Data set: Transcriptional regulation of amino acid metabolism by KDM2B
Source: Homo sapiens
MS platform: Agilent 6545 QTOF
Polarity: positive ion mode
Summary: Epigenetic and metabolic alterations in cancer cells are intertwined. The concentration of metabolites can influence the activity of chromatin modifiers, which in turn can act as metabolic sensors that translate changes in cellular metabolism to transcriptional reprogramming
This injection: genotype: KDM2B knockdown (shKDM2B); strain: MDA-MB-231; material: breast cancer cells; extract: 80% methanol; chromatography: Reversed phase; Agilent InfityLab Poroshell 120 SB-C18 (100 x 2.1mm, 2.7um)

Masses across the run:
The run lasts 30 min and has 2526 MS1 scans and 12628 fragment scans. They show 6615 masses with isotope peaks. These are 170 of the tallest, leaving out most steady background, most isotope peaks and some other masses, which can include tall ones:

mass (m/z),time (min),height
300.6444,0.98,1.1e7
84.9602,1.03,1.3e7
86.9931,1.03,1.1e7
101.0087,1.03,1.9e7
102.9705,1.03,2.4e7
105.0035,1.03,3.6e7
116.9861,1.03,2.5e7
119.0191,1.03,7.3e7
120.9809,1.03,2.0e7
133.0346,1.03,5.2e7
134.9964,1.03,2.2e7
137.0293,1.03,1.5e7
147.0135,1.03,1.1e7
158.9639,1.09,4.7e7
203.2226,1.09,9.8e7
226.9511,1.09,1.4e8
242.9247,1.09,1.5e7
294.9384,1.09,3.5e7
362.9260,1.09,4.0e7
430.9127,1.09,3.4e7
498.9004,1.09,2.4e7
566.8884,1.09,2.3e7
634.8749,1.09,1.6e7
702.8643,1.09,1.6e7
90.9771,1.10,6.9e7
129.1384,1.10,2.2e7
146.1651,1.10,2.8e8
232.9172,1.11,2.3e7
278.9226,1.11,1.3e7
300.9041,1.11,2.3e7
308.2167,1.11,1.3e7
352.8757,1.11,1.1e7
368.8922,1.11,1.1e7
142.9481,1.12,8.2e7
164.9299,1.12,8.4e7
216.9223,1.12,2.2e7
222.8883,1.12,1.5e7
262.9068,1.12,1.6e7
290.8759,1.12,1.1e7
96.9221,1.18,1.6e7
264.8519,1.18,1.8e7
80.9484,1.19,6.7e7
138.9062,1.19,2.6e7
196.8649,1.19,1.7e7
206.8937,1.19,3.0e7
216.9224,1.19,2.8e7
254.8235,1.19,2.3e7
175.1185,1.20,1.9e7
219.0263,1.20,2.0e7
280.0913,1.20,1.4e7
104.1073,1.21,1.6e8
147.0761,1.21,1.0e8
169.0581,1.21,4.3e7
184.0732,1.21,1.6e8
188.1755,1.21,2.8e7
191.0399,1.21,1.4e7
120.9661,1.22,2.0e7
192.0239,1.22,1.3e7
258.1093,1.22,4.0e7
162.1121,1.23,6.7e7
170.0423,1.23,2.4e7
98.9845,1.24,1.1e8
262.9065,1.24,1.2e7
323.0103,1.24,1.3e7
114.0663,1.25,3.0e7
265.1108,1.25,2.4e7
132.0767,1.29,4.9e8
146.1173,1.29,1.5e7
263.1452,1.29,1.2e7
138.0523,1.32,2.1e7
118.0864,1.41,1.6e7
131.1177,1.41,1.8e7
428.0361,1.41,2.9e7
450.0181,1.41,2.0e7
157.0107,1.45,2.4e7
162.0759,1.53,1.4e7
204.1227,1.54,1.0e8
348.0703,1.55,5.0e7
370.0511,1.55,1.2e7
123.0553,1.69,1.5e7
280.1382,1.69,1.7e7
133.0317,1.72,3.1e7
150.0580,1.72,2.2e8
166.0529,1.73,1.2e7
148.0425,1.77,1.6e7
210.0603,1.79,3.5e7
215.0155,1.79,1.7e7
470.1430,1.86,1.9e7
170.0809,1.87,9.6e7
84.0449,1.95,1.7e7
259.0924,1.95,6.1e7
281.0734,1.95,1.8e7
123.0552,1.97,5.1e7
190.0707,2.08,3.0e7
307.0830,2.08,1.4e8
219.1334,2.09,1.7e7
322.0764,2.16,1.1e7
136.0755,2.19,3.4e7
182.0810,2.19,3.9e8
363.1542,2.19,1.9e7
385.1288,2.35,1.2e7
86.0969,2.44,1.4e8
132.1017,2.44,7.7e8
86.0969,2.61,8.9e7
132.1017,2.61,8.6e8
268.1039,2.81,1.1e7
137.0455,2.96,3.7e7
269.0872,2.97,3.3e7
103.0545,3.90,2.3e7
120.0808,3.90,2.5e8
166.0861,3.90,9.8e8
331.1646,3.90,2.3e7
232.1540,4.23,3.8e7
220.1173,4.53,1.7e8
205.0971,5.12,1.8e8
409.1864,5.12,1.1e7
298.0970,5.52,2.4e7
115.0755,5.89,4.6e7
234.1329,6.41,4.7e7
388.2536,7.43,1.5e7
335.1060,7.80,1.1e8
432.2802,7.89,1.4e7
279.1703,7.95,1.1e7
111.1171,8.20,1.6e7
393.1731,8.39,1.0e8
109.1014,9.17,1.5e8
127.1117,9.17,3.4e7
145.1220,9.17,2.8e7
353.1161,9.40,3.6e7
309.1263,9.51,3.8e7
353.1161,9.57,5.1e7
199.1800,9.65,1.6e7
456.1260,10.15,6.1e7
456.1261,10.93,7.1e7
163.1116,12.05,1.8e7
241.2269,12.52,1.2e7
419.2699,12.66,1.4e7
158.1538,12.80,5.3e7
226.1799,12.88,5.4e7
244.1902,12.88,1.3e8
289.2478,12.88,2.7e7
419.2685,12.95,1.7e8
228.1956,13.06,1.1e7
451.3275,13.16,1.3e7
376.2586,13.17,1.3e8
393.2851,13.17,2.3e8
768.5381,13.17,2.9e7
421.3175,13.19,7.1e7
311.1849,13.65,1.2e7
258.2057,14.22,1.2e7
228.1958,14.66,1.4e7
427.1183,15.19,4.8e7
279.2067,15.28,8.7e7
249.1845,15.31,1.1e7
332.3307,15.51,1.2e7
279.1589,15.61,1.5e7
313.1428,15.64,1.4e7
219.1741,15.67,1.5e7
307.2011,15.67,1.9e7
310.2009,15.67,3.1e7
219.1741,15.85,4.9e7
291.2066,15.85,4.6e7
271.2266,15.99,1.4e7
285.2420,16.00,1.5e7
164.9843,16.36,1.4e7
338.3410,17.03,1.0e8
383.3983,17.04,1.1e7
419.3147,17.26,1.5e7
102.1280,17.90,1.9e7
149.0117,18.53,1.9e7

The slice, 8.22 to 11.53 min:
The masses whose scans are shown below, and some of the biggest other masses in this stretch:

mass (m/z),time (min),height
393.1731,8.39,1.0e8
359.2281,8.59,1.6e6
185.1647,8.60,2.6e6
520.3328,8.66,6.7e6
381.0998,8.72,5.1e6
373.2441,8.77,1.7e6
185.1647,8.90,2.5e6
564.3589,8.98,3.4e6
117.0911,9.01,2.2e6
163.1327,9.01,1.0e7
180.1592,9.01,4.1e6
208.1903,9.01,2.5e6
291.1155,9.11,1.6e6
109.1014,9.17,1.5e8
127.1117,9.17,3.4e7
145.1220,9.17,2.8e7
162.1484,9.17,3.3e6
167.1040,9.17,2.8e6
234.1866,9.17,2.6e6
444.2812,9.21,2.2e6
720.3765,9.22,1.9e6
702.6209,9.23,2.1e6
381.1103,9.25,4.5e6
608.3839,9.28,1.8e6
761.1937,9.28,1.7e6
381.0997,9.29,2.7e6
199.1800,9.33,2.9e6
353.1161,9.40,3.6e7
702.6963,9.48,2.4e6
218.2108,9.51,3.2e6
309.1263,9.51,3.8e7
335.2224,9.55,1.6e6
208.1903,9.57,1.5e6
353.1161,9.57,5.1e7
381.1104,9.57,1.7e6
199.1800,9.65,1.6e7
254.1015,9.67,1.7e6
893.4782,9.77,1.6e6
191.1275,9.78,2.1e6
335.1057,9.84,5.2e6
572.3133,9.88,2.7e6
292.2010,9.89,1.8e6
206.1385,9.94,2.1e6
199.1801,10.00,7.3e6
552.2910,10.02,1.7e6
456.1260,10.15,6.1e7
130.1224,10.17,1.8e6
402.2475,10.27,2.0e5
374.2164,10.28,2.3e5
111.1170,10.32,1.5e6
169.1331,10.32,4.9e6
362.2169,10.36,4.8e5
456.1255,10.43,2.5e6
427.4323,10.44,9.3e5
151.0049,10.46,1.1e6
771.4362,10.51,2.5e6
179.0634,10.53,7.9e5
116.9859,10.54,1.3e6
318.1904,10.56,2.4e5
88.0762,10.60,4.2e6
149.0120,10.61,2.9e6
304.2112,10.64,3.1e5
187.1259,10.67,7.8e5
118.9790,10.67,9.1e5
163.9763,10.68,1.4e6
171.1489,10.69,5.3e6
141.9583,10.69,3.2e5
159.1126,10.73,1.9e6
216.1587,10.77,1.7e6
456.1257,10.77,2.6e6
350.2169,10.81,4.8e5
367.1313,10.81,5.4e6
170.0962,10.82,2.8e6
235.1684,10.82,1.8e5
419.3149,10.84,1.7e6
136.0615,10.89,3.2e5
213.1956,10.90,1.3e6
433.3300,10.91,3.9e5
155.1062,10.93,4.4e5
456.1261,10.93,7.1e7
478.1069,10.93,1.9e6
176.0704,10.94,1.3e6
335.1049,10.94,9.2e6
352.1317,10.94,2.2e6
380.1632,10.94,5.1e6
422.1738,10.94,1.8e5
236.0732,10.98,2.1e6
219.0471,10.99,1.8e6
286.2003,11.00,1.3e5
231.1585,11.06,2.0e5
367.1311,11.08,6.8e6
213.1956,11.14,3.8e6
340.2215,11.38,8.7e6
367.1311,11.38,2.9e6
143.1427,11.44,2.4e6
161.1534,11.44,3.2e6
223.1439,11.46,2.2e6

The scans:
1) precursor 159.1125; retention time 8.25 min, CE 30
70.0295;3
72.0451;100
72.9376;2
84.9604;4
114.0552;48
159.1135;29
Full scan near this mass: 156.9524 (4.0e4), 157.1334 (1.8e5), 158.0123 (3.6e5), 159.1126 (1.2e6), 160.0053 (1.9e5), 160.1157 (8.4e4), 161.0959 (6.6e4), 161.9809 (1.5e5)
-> Tentatively N,N-dimethylmorpholine-4-carboxamide, CN(C)C(=O)N1CCOCC1 (C7H14N2O2, [M+H]+). Estimated probability 0.55.
Peak assignments: 72.0451: C3H6NO+ | 114.0552: C5H8NO2+ | 159.1135: C7H15N2O2+ (precursor)
Structure candidates for C7H14N2O2 [M+H]+, most likely first: N,N-dimethylmorpholine-4-carboxamide, CN(C)C(=O)N1CCOCC1 55% | not listed 45%

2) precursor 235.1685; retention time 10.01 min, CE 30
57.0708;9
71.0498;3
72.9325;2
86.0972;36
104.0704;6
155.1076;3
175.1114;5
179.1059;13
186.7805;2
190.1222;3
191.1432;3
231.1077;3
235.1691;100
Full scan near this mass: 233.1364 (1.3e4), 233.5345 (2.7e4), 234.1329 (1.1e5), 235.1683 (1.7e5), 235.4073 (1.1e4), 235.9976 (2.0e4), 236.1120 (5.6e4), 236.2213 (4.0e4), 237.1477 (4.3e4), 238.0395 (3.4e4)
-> Neutral losses: C4H8 to 179.1059. Fragments with one fitting formula: 155.1076 C9H15O2+, 86.0972 C5H12N+, 71.0498 C4H7O+. Often a marker: 86.0972 (leucine or isoleucine immonium); isomers are possible. Formula: undetermined. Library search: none.

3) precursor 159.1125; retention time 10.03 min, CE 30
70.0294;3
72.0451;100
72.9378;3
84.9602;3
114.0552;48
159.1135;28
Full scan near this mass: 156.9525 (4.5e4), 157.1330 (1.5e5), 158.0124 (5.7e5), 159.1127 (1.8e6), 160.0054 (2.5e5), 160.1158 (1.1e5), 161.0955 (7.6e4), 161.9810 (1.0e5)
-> Tentatively N,N-dimethylmorpholine-4-carboxamide, CN(C)C(=O)N1CCOCC1 (C7H14N2O2, [M+H]+). Estimated probability 0.55.
Peak assignments: 72.0451: C3H6NO+ | 114.0552: C5H8NO2+ | 159.1135: C7H15N2O2+ (precursor)
Structure candidates for C7H14N2O2 [M+H]+, most likely first: N,N-dimethylmorpholine-4-carboxamide, CN(C)C(=O)N1CCOCC1 55% | not listed 45%

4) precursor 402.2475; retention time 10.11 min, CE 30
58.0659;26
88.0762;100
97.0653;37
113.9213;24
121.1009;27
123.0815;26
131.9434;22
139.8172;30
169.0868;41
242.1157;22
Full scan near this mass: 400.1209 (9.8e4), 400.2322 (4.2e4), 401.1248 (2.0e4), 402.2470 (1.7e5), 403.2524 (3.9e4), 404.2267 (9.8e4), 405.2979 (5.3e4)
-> Ion formula probably C20H36NO7+. Estimated probability 0.58.
Peak assignments: 58.0659: C3H8N+ | 88.0762: C4H10NO+ | 97.0653: C6H9O+ | 121.1009: C9H13+ | 123.0815: C8H11O+ | 169.0868: C9H13O3+ | 242.1157: C12H18O5+•

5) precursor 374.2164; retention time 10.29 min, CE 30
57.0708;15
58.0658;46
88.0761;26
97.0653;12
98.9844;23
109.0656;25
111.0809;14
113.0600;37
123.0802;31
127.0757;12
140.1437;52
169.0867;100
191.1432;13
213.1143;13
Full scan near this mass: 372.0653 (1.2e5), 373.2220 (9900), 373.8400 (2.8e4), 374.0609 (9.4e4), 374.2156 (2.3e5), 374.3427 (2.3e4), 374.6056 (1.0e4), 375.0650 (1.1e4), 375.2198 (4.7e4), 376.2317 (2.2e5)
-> The ion is C18H32NO7+. Estimated probability 0.98.
Peak assignments: 57.0708: C4H9+ | 97.0653: C6H9O+ | 109.0656: C7H9O+ | 111.0809: C7H11O+ | 113.0600: C6H9O2+ | 123.0802: C8H11O+ | 127.0757: C7H11O2+ | 169.0867: C9H13O3+ | 191.1432: C13H19O+

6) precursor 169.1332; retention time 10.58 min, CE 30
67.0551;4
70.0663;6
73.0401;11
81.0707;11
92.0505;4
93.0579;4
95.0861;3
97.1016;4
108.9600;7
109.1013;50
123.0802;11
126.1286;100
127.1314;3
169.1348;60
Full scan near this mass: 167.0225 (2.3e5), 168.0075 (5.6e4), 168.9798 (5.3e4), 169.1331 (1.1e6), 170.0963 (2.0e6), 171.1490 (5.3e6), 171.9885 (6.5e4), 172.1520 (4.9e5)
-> Ion C9H17N2O+, likely [M+H]+ of C9H16N2O; structure open. Estimated probability 0.84.
Peak assignments: 67.0551: C5H7+ | 70.0663: C4H8N+ | 73.0401: C2H5N2O+ | 81.0707: C6H9+ | 92.0505: C6H6N+ | 109.1013: C8H13+ | 123.0802: C8H11O+ | 126.1286: C8H16N+ | 169.1348: C9H17N2O+ (precursor)

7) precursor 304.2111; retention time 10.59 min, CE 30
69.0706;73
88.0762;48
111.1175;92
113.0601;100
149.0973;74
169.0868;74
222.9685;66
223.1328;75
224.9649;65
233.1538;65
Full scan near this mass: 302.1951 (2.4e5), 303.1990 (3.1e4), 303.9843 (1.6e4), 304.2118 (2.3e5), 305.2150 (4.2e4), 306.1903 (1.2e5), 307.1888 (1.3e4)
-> Ion formula probably C15H30NO5+. This scan alone may not settle the call. Estimated probability 0.77.
Peak assignments: 69.0706: C5H9+ | 88.0762: C4H10NO+ | 111.1175: C8H15+ | 113.0601: C6H9O2+ | 149.0973: C10H13O+ | 223.1328: C13H19O3+ | 233.1538: C15H21O2+

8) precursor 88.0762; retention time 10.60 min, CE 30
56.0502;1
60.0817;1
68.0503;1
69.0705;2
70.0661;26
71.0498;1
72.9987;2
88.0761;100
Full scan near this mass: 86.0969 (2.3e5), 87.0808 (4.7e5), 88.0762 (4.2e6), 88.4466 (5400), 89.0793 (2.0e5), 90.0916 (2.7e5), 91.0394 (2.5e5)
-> The ion is C4H10NO+. Estimated probability 0.92.
Peak assignments: 56.0502: C3H6N+ | 70.0661: C4H8N+ | 88.0761: C4H10NO+ (precursor)
Structure candidates, most likely first: Diethanolamine, OCCNCCO as [M+H-H2O]+ 28% | 1,2-dimethylaziridin-2-ol, CN1CC1(C)O as [M+H]+ 5% | 2-(1-Aziridinyl)ethanol, OCCN1CC1 as [M+H]+ 4% | not listed 63%

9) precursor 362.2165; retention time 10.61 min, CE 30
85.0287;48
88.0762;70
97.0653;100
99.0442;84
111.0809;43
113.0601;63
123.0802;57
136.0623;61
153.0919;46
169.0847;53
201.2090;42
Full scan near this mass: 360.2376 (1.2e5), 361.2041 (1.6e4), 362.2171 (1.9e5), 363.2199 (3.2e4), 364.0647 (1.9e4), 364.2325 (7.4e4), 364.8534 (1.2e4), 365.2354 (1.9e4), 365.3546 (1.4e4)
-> Ion formula probably C17H32NO7+. Estimated probability 0.57.
Peak assignments: 85.0287: C4H5O2+ | 97.0653: C6H9O+ | 99.0442: C5H7O2+ | 111.0809: C7H11O+ | 113.0601: C6H9O2+ | 123.0802: C8H11O+ | 153.0919: C9H13O2+

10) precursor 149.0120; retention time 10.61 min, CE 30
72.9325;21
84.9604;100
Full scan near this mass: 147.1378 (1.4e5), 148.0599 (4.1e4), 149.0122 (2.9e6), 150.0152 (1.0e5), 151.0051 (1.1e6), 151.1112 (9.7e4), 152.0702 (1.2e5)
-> Likely inorganic or metal-containing ion. This scan alone may not settle the call. Estimated probability 0.78.

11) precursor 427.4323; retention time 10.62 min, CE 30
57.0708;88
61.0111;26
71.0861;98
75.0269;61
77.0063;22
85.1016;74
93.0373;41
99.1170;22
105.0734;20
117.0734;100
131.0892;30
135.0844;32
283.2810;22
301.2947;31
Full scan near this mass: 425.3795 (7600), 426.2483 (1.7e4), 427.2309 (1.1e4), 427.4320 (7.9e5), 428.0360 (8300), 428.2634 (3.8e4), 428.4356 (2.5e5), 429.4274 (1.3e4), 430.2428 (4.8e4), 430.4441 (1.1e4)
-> Fragments with one fitting formula: 99.1170 C7H15+, 85.1016 C6H13+, 71.0861 C5H11+. Formula: undetermined. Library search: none.

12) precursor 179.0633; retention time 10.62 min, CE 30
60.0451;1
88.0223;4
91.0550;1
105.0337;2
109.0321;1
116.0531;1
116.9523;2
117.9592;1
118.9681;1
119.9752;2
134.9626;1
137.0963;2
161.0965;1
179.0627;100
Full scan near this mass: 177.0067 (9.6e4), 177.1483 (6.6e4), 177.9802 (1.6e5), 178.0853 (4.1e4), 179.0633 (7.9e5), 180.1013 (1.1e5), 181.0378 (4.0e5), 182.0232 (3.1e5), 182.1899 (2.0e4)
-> Likely inorganic or metal-containing ion. This scan alone may not settle the call. Estimated probability 0.78.

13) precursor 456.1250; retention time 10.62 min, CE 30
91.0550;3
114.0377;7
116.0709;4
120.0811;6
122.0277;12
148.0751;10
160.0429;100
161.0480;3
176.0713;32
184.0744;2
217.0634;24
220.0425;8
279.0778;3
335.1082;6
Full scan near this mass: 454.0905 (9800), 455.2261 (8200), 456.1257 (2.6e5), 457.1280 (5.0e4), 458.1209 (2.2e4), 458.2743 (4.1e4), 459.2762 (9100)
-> Tentatively benzylpenicilloyl-cysteine, CC1(C)SC(C(NC(=O)Cc2ccccc2)C(=O)NC(CS)C(=O)O)NC1C(=O)O or a related isomer (C19H25N3O6S2, [M+H]+). Estimated probability 0.61. Likely class: Carboxylic acids and derivatives.
Peak assignments: 114.0377: C5H8NS+ | 120.0811: C8H10N+ | 122.0277: C3H8NO2S+ | 160.0429: C6H10NO2S+ | 176.0713: C10H10NO2+ | 220.0425: C11H10NO2S+

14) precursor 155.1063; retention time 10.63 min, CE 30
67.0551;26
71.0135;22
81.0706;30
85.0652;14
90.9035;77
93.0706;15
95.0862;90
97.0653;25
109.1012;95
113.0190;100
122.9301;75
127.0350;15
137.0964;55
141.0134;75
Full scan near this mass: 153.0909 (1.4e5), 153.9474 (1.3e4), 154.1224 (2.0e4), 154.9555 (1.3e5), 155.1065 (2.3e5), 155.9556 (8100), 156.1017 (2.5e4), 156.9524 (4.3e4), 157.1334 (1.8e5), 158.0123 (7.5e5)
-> Ion C9H15O2+, likely [M+H]+ of C9H14O2; structure open. Estimated probability 0.86.
Peak assignments: 67.0551: C5H7+ | 71.0135: C3H3O2+ | 81.0706: C6H9+ | 85.0652: C5H9O+ | 93.0706: C7H9+ | 95.0862: C7H11+ | 97.0653: C6H9O+ | 109.1012: C8H13+ | 137.0964: C9H13O+

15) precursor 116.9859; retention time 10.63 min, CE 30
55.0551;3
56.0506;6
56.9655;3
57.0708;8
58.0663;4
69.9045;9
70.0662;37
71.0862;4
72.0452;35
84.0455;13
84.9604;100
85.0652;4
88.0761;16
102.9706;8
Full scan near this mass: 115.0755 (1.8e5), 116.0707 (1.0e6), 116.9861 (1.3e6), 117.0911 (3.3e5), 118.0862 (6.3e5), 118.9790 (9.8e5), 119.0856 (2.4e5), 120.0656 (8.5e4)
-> Neutral losses: CH4O to 84.9604. Formula: undetermined. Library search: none.

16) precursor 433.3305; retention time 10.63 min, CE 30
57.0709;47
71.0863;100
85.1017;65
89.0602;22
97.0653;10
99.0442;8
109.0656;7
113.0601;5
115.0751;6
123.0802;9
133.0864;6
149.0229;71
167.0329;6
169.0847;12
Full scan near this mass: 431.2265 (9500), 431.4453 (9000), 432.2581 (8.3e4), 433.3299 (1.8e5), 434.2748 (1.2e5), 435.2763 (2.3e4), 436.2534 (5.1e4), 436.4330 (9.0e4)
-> Ion C27H45O4+, likely [M+H]+ of C27H44O4; structure open. Estimated probability 0.89. Likely class: Benzene and substituted derivatives.
Peak assignments: 57.0709: C4H9+ | 71.0863: C5H11+ | 85.1017: C6H13+ | 97.0653: C6H9O+ | 99.0442: C5H7O2+ | 109.0656: C7H9O+ | 113.0601: C6H9O2+ | 115.0751: C6H11O2+ | 123.0802: C8H11O+ | 149.0229: C8H5O3+
Structure candidates for C27H44O4 [M+H]+, most likely first: CC(C)CCCCCCCOC(=O)c1ccccc1C(=O)OCCCCCCC(C)C 14% | 2-O-decyl 1-O-nonyl benzene-1,2-dicarboxylate, CCCCCCCCCCOC(=O)c1ccccc1C(=O)OCCCCCCCCC 9% | not listed 77%

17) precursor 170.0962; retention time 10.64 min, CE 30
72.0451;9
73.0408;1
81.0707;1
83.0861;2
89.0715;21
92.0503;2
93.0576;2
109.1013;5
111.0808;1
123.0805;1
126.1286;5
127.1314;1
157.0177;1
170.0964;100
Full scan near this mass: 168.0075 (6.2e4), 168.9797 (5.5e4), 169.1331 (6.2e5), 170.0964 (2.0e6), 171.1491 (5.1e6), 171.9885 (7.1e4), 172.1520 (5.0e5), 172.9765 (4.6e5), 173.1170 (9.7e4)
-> The ion is C12H12N+.

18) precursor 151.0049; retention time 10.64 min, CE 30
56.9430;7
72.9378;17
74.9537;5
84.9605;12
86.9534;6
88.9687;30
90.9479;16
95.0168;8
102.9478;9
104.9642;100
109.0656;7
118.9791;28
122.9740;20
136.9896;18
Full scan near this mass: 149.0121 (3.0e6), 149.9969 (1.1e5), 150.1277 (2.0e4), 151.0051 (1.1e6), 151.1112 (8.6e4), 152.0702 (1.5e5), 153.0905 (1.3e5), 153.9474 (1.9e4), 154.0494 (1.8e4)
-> Likely inorganic or metal-containing ion. Estimated probability 0.80.

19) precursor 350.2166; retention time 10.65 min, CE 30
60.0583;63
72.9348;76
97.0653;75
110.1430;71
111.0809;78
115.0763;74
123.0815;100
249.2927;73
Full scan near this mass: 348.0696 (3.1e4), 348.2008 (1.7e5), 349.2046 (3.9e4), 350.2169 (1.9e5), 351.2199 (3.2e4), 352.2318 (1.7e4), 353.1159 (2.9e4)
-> Ion formula probably C16H32NO7+. Estimated probability 0.74.
Peak assignments: 97.0653: C6H9O+ | 111.0809: C7H11O+ | 115.0763: C6H11O2+ | 123.0815: C8H11O+
Structure candidates for C16H28O7 [M+NH4]+, most likely first: CC1CCC(O)OC1COCC1CCCC(CCC(=O)OO)O1 12% | Virgineol, COC1(CC(C)C)OCC2(O)C3CCC(C)(O)C(O)C3OC12O 3% | not listed 85%

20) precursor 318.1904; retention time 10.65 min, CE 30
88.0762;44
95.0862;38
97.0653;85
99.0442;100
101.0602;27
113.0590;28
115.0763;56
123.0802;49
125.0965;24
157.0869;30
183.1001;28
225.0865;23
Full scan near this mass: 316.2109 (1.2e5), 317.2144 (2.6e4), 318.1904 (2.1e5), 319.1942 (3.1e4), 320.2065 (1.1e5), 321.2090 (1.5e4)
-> Ion formula probably C15H28NO6+. Estimated probability 0.87.
Peak assignments: 95.0862: C7H11+ | 97.0653: C6H9O+ | 99.0442: C5H7O2+ | 101.0602: C5H9O2+ | 115.0763: C6H11O2+ | 123.0802: C8H11O+ | 125.0965: C8H13O+ | 157.0869: C8H13O3+

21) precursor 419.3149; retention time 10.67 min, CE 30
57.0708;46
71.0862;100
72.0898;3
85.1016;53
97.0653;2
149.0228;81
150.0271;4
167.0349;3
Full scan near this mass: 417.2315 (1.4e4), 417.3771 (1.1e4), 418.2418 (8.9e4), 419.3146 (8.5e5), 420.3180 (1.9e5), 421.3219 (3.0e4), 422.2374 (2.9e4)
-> Fragments with one fitting formula: 85.1016 C6H13+, 71.0862 C5H11+. Formula: undetermined. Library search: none.

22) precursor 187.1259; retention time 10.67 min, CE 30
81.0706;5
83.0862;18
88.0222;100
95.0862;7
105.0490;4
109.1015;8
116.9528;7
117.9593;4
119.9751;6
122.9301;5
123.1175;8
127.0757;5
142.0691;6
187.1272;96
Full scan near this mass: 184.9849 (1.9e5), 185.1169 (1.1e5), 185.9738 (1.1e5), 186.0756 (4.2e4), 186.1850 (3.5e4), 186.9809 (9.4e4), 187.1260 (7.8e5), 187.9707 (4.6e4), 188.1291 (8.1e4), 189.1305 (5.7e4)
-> Tentatively 3-cyclohexyl-1,1-dimethylthiourea, CN(C)C(=S)NC1CCCCC1 (C9H18N2S, [M+H]+). Estimated probability 0.60.
Peak assignments: 81.0706: C6H9+ | 83.0862: C6H11+ | 88.0222: C3H6NS+ | 95.0862: C7H11+ | 105.0490: C3H9N2S+ | 109.1015: C8H13+ | 123.1175: C9H15+ | 142.0691: C7H12NS+ | 187.1272: C9H19N2S+ (precursor)
Structure candidates for C9H18N2S [M+H]+, most likely first: 3-cyclohexyl-1,1-dimethylthiourea, CN(C)C(=S)NC1CCCCC1 60% | not listed 40%

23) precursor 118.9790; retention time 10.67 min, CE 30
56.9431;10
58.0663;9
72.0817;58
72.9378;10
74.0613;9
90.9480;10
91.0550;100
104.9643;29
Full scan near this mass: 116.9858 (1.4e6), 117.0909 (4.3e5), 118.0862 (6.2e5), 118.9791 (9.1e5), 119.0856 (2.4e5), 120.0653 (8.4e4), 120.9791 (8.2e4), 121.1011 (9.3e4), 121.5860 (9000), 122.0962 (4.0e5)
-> Likely inorganic or metal-containing ion. This scan alone may not settle the call. Estimated probability 0.78.

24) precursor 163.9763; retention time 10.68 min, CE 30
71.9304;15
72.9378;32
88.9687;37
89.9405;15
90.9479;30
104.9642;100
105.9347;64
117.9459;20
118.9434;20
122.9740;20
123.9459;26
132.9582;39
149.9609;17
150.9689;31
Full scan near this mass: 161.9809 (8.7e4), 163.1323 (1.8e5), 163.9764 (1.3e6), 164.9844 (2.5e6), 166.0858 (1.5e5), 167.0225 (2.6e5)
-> Likely inorganic or metal-containing ion. Estimated probability 0.80.

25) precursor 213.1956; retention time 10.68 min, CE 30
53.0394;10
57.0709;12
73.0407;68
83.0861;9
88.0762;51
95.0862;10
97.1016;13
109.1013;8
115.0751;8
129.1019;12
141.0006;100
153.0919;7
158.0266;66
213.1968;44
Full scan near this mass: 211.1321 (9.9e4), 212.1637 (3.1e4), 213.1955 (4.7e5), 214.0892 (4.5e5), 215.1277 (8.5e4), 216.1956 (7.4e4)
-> Ion formula probably C12H25N2O+. The call may need more than this one scan.

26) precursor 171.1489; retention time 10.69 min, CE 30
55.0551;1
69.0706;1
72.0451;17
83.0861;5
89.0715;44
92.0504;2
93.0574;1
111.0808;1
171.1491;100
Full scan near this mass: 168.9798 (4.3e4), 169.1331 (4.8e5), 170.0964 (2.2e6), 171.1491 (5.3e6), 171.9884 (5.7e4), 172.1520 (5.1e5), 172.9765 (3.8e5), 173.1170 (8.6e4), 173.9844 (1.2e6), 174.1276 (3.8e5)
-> Tentatively 3-Cyclohexyl-1,1-dimethylurea, CN(C)C(=O)NC1CCCCC1 (C9H18N2O, [M+H]+). Estimated probability 0.66.
Peak assignments: 72.0451: C3H6NO+ | 83.0861: C6H11+ | 89.0715: C3H9N2O+ | 171.1491: C9H19N2O+ (precursor)
Structure candidates for C9H18N2O [M+H]+, most likely first: 3-Cyclohexyl-1,1-dimethylurea, CN(C)C(=O)NC1CCCCC1 66% | not listed 34%

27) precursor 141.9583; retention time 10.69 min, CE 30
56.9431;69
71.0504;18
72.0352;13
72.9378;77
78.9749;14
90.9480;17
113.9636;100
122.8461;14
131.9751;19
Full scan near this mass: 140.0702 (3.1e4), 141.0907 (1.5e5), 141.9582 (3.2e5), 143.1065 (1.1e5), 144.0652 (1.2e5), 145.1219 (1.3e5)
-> Likely inorganic or metal-containing ion. Estimated probability 0.80.

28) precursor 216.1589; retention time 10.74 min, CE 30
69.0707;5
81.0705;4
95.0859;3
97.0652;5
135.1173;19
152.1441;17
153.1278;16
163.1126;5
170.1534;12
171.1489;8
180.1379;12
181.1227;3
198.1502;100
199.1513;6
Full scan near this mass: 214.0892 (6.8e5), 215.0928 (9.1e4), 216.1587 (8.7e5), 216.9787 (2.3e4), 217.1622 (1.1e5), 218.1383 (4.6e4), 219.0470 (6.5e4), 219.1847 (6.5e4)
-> Ion C11H22NO3+, likely [M+H]+ of C11H21NO3; structure open. Estimated probability 0.97.
Peak assignments: 69.0707: C5H9+ | 97.0652: C6H9O+ | 135.1173: C10H15+ | 152.1441: C10H18N+ | 153.1278: C10H17O+ | 163.1126: C11H15O+ | 180.1379: C11H18NO+ | 198.1502: C11H20NO2+
Structure candidates for C11H21NO3 [M+H]+, most likely first: 11-amino-11-oxoundecanoic acid, NC(=O)CCCCCCCCCC(=O)O (in silico) 19% | 11-amino-2-oxoundecanoic acid, NCCCCCCCCCC(=O)C(=O)O 3% | not listed 78%

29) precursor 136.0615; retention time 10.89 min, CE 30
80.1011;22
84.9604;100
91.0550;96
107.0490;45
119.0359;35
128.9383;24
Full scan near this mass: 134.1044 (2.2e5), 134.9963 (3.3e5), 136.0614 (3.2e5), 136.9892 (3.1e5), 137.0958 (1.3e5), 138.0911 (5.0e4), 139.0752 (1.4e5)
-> Ion formula probably C5H6N5+.

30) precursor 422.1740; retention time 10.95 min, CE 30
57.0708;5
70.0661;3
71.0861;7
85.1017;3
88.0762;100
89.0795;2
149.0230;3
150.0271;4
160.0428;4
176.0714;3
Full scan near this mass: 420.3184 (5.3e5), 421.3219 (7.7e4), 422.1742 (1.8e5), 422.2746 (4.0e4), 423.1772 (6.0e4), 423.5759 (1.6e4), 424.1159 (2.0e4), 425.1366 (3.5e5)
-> Fragments with one fitting formula: 88.0762 C4H10NO+, 71.0861 C5H11+. Formula: undetermined. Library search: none.

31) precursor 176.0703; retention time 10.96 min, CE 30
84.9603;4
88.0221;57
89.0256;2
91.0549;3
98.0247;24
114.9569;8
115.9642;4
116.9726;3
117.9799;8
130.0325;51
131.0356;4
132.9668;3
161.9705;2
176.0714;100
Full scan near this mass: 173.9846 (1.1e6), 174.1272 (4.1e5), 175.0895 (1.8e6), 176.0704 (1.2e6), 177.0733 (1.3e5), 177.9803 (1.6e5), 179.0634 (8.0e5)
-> Ion formula probably C10H10NO2+.

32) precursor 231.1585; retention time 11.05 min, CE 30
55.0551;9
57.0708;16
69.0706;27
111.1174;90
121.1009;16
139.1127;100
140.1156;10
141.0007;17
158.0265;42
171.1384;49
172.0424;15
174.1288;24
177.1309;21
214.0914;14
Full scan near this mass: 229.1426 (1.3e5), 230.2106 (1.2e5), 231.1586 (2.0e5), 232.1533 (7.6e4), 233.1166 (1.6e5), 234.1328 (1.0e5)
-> Ion C12H23O4+, likely [M+H]+ of C12H22O4; structure open. Estimated probability 0.98.
Peak assignments: 55.0551: C4H7+ | 57.0708: C4H9+ | 69.0706: C5H9+ | 111.1174: C8H15+ | 121.1009: C9H13+ | 139.1127: C9H15O+ | 171.1384: C10H19O2+

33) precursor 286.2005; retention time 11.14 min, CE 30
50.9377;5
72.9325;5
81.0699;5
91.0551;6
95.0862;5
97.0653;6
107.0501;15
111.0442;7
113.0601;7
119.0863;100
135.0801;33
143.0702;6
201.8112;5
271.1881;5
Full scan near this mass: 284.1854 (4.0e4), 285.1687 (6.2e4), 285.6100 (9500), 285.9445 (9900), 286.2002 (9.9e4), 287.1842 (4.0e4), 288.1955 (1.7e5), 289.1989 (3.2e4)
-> The ion is C15H28NO4+. Estimated probability 1.00.
Peak assignments: 81.0699: C6H9+ | 91.0551: C7H7+ | 95.0862: C7H11+ | 97.0653: C6H9O+ | 107.0501: C7H7O+ | 111.0442: C6H7O2+ | 113.0601: C6H9O2+ | 119.0863: C9H11+ | 135.0801: C9H11O+ | 143.0702: C7H11O3+

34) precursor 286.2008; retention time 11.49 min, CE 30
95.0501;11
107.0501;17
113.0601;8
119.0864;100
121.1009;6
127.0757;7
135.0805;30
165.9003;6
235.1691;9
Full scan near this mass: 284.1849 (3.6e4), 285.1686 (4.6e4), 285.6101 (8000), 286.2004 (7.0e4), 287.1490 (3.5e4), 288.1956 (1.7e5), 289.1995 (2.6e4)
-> The ion is C15H28NO4+. Estimated probability 1.00.
Peak assignments: 95.0501: C6H7O+ | 107.0501: C7H7O+ | 113.0601: C6H9O2+ | 119.0864: C9H11+ | 121.1009: C9H13+ | 127.0757: C7H11O2+ | 135.0805: C9H11O+

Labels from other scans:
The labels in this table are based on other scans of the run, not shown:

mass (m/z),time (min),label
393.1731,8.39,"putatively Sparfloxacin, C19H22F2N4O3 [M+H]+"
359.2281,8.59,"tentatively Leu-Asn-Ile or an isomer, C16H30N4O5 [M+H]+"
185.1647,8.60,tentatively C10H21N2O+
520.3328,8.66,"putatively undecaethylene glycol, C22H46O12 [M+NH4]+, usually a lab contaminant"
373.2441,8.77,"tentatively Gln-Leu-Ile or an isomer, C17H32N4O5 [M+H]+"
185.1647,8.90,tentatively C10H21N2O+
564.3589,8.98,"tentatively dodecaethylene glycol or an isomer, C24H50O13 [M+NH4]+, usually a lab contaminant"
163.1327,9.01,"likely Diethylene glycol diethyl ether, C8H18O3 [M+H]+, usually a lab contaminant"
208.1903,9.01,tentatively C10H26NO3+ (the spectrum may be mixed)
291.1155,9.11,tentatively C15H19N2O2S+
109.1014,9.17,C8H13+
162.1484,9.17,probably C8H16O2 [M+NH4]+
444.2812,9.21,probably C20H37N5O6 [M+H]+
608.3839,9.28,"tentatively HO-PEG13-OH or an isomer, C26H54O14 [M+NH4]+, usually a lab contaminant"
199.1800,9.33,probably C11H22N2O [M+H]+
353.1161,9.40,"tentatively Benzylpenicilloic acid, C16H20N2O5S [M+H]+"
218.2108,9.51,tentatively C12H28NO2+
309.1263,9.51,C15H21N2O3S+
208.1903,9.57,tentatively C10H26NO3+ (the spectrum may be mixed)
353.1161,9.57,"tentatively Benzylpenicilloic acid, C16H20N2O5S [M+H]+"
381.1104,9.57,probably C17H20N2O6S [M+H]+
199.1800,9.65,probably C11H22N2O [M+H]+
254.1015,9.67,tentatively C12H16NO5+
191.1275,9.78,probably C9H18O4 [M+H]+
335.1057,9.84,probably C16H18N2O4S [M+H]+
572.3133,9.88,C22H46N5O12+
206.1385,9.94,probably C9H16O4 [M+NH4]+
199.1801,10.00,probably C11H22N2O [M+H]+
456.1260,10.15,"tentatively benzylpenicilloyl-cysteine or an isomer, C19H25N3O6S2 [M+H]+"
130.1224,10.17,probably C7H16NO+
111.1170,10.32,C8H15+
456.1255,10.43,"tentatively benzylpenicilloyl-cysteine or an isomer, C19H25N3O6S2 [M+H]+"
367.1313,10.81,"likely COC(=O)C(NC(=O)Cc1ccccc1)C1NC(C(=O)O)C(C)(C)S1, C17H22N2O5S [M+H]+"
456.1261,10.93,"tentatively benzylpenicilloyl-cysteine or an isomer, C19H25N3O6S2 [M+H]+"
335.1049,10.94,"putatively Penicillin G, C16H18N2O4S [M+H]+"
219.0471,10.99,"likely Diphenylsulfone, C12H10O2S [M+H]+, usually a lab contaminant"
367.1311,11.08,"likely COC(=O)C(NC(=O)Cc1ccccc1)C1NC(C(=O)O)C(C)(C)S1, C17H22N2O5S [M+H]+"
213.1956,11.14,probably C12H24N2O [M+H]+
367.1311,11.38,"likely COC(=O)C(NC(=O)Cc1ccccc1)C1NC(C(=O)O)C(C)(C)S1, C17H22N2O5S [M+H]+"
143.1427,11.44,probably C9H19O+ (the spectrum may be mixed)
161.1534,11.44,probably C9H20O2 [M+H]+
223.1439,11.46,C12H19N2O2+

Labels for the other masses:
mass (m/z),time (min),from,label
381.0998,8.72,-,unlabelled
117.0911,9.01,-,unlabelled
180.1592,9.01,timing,"probably [M+NH4]+ of the molecule that gives 163.1327 (likely Diethylene glycol diethyl ether), usually a lab contaminant"
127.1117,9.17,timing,probably [M+H-H2O]+ of the molecule that gives 162.1484 (C8H16O2)
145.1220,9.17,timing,probably [M+H]+ of the molecule that gives 162.1484 (C8H16O2)
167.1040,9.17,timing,probably [M+Na]+ of the molecule that gives 162.1484 (C8H16O2)
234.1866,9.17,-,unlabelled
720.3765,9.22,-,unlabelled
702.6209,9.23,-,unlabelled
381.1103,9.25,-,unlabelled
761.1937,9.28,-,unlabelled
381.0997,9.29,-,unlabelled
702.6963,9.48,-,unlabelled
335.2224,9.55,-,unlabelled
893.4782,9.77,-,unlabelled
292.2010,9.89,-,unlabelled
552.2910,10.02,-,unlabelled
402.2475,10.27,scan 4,tentatively C20H36NO7+
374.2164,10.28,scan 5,C18H32NO7+
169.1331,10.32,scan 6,probably C9H16N2O [M+H]+
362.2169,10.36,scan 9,tentatively C17H32NO7+
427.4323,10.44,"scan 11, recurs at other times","unlabelled (perhaps background, or a peak's tail)"
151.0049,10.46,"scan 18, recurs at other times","probably an inorganic or metal-containing ion (perhaps background, or a peak's tail)"
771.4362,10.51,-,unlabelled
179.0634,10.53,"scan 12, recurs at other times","probably an inorganic or metal-containing ion (perhaps background, or a peak's tail)"
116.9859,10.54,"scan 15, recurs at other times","unlabelled (perhaps background, or a peak's tail)"
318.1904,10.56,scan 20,tentatively C15H28NO6+
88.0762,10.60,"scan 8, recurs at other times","C4H10NO+ (perhaps background, or a peak's tail)"
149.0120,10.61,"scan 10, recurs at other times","probably an inorganic or metal-containing ion (perhaps background, or a peak's tail)"
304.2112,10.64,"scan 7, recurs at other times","tentatively C15H30NO5+ (perhaps background, or a peak's tail)"
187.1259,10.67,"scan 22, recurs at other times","tentatively 3-cyclohexyl-1,1-dimethylthiourea, C9H18N2S [M+H]+ (perhaps background, or a peak's tail)"
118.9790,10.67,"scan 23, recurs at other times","probably an inorganic or metal-containing ion (perhaps background, or a peak's tail)"
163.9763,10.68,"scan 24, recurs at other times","probably an inorganic or metal-containing ion (perhaps background, or a peak's tail)"
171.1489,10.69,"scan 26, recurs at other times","tentatively 3-Cyclohexyl-1,1-dimethylurea, C9H18N2O [M+H]+ (perhaps background, or a peak's tail)"
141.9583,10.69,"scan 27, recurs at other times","probably an inorganic or metal-containing ion (perhaps background, or a peak's tail)"
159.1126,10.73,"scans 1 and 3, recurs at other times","tentatively N,N-dimethylmorpholine-4-carboxamide, C7H14N2O2 [M+H]+ (perhaps background, or a peak's tail)"
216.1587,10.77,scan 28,probably C11H21NO3 [M+H]+
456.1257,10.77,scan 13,"tentatively benzylpenicilloyl-cysteine or an isomer, C19H25N3O6S2 [M+H]+"
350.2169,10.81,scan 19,tentatively C16H32NO7+
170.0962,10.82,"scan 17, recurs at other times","probably C12H12N+ (perhaps background, or a peak's tail)"
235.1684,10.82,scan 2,unlabelled
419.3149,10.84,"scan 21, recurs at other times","unlabelled (perhaps background, or a peak's tail)"
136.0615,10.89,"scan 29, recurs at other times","tentatively C5H6N5+ (perhaps background, or a peak's tail)"
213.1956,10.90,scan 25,tentatively C12H25N2O+
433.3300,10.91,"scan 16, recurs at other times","probably C27H44O4 [M+H]+ (perhaps background, or a peak's tail)"
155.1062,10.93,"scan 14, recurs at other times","probably C9H14O2 [M+H]+ (perhaps background, or a peak's tail)"
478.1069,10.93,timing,probably [M+Na]+ of the molecule that gives 456.1261 (tentatively benzylpenicilloyl-cysteine or an isomer)
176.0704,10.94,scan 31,tentatively C10H10NO2+
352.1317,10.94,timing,probably [M+NH4]+ of the molecule that gives 335.1049 (putatively Penicillin G)
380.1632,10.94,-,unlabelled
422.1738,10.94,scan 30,unlabelled
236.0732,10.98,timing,"probably [M+NH4]+ of the molecule that gives 219.0471 (likely Diphenylsulfone), usually a lab contaminant"
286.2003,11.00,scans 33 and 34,C15H28NO4+
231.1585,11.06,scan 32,probably C12H22O4 [M+H]+
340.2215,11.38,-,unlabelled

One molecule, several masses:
- At 9.01 min, 2 masses probably come from one molecule, likely Diethylene glycol diethyl ether (C8H18O3), usually a lab contaminant: 163.1327 [M+H]+ and 180.1592 [M+NH4]+.
- At 9.17 min, 4 masses probably come from one molecule, C8H16O2: 162.1484 [M+NH4]+, 145.1220 [M+H]+, 167.1040 [M+Na]+ and 127.1117 [M+H-H2O]+.
- At 10.93 min, 2 masses probably come from one molecule, tentatively benzylpenicilloyl-cysteine or an isomer (C19H25N3O6S2): 456.1261 [M+H]+ and 478.1069 [M+Na]+.
- At 10.94 min, 2 masses probably come from one molecule, putatively Penicillin G (C16H18N2O4S): 335.1049 [M+H]+ and 352.1317 [M+NH4]+.
- At 10.99 min, 2 masses probably come from one molecule, likely Diphenylsulfone (C12H10O2S), usually a lab contaminant: 219.0471 [M+H]+ and 236.0732 [M+NH4]+.